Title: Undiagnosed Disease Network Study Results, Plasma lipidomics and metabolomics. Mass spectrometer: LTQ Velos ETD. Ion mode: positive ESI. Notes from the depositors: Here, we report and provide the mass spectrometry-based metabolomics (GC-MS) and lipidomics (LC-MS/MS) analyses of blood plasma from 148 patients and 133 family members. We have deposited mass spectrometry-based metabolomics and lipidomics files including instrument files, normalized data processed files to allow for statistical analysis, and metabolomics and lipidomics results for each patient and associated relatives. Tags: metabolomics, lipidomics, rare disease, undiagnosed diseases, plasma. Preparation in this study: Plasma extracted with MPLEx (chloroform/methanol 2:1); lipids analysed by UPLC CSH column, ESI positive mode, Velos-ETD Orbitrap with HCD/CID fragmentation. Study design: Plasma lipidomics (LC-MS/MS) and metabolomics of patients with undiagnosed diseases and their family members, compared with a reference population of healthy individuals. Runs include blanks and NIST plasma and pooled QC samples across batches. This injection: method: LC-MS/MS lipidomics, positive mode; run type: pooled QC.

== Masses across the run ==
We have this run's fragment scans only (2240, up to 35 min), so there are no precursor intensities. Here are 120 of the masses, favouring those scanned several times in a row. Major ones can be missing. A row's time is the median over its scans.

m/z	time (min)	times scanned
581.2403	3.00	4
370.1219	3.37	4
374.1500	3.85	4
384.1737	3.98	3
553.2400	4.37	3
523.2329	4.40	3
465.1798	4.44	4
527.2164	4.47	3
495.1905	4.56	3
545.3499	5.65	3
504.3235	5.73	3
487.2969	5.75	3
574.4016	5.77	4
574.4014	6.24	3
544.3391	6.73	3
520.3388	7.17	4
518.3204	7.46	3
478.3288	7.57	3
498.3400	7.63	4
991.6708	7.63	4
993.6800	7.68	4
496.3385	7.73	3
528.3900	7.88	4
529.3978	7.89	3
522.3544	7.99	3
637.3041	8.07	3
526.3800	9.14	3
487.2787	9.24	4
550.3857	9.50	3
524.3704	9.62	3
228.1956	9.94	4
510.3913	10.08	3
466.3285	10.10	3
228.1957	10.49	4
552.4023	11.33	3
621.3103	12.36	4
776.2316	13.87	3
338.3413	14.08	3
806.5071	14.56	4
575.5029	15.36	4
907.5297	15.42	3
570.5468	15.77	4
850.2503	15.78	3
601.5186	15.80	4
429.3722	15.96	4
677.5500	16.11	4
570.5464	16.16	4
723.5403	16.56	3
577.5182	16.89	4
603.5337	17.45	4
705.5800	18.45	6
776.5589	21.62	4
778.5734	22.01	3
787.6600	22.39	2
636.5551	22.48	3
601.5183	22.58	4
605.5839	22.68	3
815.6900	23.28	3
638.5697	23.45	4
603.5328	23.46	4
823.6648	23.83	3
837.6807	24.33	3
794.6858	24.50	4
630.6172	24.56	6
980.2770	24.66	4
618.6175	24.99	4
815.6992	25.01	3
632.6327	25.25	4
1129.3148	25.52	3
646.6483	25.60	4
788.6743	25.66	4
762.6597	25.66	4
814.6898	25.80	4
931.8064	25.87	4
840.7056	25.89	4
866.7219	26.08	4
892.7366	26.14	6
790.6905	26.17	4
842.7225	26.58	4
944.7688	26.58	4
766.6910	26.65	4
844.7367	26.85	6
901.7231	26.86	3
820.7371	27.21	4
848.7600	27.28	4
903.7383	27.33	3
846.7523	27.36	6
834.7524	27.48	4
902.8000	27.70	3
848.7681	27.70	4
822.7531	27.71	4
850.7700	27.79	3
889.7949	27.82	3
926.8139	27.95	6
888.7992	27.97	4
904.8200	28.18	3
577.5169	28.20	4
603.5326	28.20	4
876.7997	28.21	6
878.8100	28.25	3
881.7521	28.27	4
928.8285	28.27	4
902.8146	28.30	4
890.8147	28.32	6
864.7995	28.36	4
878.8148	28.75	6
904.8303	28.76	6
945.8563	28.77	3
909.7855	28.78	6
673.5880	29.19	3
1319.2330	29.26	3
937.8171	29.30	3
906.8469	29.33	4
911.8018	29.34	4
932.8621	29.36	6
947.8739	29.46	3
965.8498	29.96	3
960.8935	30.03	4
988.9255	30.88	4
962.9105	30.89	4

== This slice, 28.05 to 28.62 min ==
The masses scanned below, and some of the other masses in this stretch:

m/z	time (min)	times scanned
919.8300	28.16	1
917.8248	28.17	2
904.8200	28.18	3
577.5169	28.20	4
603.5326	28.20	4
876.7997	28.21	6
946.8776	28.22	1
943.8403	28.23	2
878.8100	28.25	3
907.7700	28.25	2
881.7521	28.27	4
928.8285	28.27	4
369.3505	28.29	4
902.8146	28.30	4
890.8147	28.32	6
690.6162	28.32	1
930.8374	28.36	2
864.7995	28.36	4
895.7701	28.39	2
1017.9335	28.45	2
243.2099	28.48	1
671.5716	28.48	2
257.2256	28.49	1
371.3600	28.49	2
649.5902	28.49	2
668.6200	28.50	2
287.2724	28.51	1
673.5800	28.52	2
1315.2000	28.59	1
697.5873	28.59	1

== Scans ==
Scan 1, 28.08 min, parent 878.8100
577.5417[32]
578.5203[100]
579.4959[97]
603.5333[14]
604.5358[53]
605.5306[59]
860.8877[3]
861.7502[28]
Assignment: Best ion formula, uncertain: C55H106NO6+. What was isolated is the M+2 isotope of that ion.

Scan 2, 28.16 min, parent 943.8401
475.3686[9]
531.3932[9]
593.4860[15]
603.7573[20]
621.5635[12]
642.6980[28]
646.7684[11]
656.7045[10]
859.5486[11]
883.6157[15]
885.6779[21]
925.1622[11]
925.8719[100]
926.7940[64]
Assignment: Best ion formula, uncertain: C59H111N2O6+. Another ion of the same compound would help confirm this. Much of the strong signal is not assigned to this ion.

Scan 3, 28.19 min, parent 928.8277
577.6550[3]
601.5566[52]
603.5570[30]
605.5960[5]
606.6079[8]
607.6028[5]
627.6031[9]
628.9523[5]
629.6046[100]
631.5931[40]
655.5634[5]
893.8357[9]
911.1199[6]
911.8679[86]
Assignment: Composition C59H110NO6+; not identified further. This scan alone may not settle the call.

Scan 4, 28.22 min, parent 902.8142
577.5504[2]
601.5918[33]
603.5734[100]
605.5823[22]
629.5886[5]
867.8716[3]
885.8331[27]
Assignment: Composition C57H108NO6+; not identified further.

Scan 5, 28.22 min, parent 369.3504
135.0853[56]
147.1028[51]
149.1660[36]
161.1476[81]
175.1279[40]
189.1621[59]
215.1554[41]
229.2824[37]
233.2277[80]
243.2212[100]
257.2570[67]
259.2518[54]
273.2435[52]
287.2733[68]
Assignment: Best ion formula, uncertain: C27H45+. This scan alone may not settle the call. Much of the strong signal is not assigned to this ion.

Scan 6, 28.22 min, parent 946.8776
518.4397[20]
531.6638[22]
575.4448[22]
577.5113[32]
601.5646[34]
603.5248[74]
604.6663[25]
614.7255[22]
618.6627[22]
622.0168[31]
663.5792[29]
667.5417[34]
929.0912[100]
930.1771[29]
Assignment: Best ion formula, uncertain: C60H116NO6+.

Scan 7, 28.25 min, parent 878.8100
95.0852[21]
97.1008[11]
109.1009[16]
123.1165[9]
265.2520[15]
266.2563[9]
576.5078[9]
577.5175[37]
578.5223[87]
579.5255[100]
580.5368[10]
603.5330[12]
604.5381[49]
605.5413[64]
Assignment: Best ion formula, uncertain: C55H106NO6+. What was isolated is the M+2 isotope of that ion.

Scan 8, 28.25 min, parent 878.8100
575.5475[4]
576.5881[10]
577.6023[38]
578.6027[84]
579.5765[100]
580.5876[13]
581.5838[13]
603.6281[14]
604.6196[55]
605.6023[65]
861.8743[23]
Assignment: Best ion formula, uncertain: C55H106NO6+. What was isolated is the M+2 isotope of that ion.

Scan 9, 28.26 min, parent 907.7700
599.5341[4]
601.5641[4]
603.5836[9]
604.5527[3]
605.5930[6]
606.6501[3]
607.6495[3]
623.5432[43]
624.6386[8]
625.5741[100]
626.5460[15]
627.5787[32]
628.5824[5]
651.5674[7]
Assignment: C57H104NaO6+; most likely C57H104O6 as [M+Na]+. No structure assigned. This scan alone may not settle the call.
Annotated peaks: 625.5741 = C39H77O5+; 651.5674 = C42H76NaO3+

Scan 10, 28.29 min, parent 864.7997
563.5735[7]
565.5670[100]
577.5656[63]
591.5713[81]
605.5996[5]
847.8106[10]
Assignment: Best ion formula, uncertain: C54H106NO6+. This scan alone may not settle the call.

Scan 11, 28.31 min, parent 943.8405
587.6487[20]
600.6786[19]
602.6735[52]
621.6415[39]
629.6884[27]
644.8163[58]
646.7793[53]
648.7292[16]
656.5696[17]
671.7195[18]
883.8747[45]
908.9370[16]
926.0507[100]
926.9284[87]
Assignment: Best ion formula, uncertain: C59H111N2O6+. Another ion of the same compound would help confirm this.

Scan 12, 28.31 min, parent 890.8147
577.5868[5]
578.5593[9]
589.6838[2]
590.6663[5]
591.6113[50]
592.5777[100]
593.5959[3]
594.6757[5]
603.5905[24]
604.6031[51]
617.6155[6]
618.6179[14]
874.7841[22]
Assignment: Composition C56H108NO6+; not identified further. This scan alone may not settle the call.
Annotated peaks: 604.6031 = C40H78NO2+; 618.6179 = C41H80NO2+; 874.7841 = C55H104NO6+ (loss of CH4)

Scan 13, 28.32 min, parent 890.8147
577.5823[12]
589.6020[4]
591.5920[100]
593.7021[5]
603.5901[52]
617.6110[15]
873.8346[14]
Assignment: Composition C56H108NO6+; not identified further. This scan alone may not settle the call.

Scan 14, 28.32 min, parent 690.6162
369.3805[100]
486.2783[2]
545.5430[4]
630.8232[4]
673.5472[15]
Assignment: Best ion formula, uncertain: C47H80NO2+. This scan alone may not settle the call. Much of the strong signal is not assigned to this ion.

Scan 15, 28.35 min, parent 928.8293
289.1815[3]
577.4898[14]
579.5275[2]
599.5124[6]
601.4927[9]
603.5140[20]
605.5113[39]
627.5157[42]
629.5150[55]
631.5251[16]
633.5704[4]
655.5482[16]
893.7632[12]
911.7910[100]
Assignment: Best ion formula, uncertain: C59H110NO6+.

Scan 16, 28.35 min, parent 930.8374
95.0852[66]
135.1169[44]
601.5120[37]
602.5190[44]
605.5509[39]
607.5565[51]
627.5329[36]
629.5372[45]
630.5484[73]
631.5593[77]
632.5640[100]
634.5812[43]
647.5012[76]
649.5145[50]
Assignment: Best ion formula, uncertain: C59H110NO6+. What was isolated is the M+2 isotope of that ion.

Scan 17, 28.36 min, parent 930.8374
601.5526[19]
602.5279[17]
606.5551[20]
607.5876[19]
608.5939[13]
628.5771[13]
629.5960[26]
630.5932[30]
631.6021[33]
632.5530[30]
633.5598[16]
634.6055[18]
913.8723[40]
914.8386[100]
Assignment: Composition C59H110NO6+; not identified further. What was isolated is the M+2 isotope of that ion.

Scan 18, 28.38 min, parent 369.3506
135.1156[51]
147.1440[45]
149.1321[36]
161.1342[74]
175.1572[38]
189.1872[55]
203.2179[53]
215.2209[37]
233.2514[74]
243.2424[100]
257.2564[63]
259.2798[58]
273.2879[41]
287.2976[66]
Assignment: Best ion formula, uncertain: C27H45+. This scan alone may not settle the call. Much of the strong signal is not assigned to this ion.

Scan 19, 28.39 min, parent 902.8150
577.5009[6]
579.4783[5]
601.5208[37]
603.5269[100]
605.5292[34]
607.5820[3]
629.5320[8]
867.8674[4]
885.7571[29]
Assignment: Appears at about the same time as scan 9, and the two masses fit one molecule, C57H104O6, as [M+Na]+ there and [M+NH4]+ here. The ion is then C57H108NO6+.

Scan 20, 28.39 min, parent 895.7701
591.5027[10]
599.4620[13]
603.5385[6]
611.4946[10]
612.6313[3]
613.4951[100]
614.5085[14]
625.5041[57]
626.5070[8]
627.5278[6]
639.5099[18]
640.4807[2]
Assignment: Composition C56H104NaO6+; not identified further. This scan alone may not settle the call.

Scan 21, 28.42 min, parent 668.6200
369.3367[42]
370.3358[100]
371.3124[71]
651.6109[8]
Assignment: Best ion formula, uncertain: C41H82NO5+. This scan alone may not settle the call.

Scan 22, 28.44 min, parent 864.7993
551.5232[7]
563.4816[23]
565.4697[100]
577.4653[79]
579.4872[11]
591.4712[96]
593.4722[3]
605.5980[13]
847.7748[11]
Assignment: Composition C54H106NO6+; not identified further. This scan alone may not settle the call. Much of the strong signal is not assigned to this ion.

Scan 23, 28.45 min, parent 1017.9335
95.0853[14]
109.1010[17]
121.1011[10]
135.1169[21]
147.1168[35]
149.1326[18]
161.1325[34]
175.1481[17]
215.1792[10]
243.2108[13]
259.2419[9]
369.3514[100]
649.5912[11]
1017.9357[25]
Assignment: Low-mass fragments fit 161.1325 C12H17+, 149.1326 C11H17+, 147.1168 C11H15+, 135.1169 C10H15+, 121.1011 C9H13+, 109.1010 C8H13+, 95.0853 C7H11+.

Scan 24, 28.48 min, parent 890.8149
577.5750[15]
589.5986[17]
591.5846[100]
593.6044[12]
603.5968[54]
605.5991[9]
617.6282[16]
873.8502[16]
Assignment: Best ion formula, uncertain: C56H108NO6+. This scan alone may not settle the call.

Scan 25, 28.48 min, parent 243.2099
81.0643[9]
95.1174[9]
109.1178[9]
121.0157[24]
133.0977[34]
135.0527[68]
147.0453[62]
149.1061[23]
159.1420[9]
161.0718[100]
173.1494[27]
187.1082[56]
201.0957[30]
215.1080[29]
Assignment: Composition C18H27+; not identified further. This scan alone may not settle the call. Much of the strong signal is not assigned to this ion.

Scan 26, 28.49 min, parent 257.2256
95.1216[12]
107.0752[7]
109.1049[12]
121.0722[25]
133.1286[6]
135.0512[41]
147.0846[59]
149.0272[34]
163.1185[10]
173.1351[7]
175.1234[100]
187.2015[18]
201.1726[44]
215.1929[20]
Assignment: Composition C19H29+; not identified further. This scan alone may not settle the call. Much of the strong signal is not assigned to this ion.

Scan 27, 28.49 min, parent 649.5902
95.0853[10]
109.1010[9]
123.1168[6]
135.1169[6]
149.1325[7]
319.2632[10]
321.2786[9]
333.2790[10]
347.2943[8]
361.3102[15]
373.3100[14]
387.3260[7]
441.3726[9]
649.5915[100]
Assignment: Best ion formula, uncertain: C45H77O2+.
Annotated peaks: 95.0853 = C7H11+; 109.1010 = C8H13+; 123.1168 = C9H15+; 135.1169 = C10H15+; 149.1325 = C11H17+; 319.2632 = C21H35O2+; 321.2786 = C21H37O2+; 333.2790 = C22H37O2+; 347.2943 = C23H39O2+; 361.3102 = C24H41O2+; 373.3100 = C25H41O2+; 387.3260 = C26H43O2+; 441.3726 = C30H49O2+; 649.5915 = precursor

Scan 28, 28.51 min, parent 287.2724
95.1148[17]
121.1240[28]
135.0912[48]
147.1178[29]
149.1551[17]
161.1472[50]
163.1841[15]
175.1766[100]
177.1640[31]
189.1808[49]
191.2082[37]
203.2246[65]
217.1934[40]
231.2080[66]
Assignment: Composition C21H35+; not identified further. This scan alone may not settle the call. Much of the strong signal is not assigned to this ion.

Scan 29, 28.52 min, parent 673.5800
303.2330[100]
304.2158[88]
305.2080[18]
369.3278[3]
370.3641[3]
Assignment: Best ion formula, uncertain: C45H76NaO2+. What was isolated is the M+2 isotope of that ion.

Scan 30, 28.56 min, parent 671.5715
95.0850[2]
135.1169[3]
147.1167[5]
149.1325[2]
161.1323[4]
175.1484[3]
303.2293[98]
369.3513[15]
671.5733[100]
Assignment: C45H76O2, [M+Na]+: CE 18:2 or an isomer (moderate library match). The chain is known only by its carbons and double bonds.
Annotated peaks: 161.1323 = C12H17+; 303.2293 = C18H32NaO2+; 369.3513 = C27H45+; 671.5733 = precursor

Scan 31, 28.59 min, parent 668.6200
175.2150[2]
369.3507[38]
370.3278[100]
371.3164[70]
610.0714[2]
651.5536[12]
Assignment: Best ion formula, uncertain: C41H82NO5+. This scan alone may not settle the call. Much of the strong signal is not assigned to this ion.

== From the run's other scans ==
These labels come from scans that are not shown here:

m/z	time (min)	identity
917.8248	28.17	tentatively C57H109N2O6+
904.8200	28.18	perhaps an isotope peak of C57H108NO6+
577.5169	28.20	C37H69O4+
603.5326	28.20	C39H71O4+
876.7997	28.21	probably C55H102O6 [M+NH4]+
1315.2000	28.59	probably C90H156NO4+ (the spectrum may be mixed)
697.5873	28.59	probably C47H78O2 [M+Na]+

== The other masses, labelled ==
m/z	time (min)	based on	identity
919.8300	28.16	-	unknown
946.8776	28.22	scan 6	tentatively C60H116NO6+
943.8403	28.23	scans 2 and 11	tentatively C59H111N2O6+ (the spectrum may be mixed)
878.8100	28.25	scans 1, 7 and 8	perhaps an isotope peak of C55H106NO6+
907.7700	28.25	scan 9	probably C57H104O6 [M+Na]+
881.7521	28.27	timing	probably [M+Na]+ of the molecule that gives 876.7997 (C55H102O6)
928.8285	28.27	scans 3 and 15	probably C59H110NO6+
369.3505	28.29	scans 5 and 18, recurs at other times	tentatively C27H45+ (the spectrum may be mixed) (perhaps background, or a peak's tail)
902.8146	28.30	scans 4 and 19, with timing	probably [M+NH4]+ of the molecule that gives 907.7700 (C57H104O6)
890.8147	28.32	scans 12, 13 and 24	probably C56H108NO6+
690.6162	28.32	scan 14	tentatively C47H80NO2+ (the spectrum may be mixed)
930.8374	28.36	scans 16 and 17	perhaps an isotope peak of C59H110NO6+
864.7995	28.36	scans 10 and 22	tentatively C54H106NO6+
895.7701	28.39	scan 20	probably C56H104NaO6+
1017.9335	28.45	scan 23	unknown
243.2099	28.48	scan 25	probably C18H27+ (the spectrum may be mixed)
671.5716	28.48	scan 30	tentatively CE 18:2 or an isomer, C45H76O2 [M+Na]+
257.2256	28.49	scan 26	probably C19H29+ (the spectrum may be mixed)
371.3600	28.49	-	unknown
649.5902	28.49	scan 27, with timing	probably [M+H]+ of the molecule that gives 671.5716 (tentatively CE 18:2 or an isomer)
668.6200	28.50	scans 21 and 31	tentatively C41H82NO5+
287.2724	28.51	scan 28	probably C21H35+ (the spectrum may be mixed)
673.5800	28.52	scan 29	perhaps an isotope peak of C45H76NaO2+

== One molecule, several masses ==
- At 28.21 min, 2 masses probably come from one molecule, C55H102O6: 876.7997 [M+NH4]+ and 881.7521 [M+Na]+.
- At 28.25 min, 2 masses probably come from one molecule, C57H104O6: 907.7700 [M+Na]+ and 902.8146 [M+NH4]+.
- At 28.48 min, 2 masses probably come from one molecule, tentatively CE 18:2 or an isomer (C45H76O2): 671.5716 [M+Na]+ and 649.5902 [M+H]+.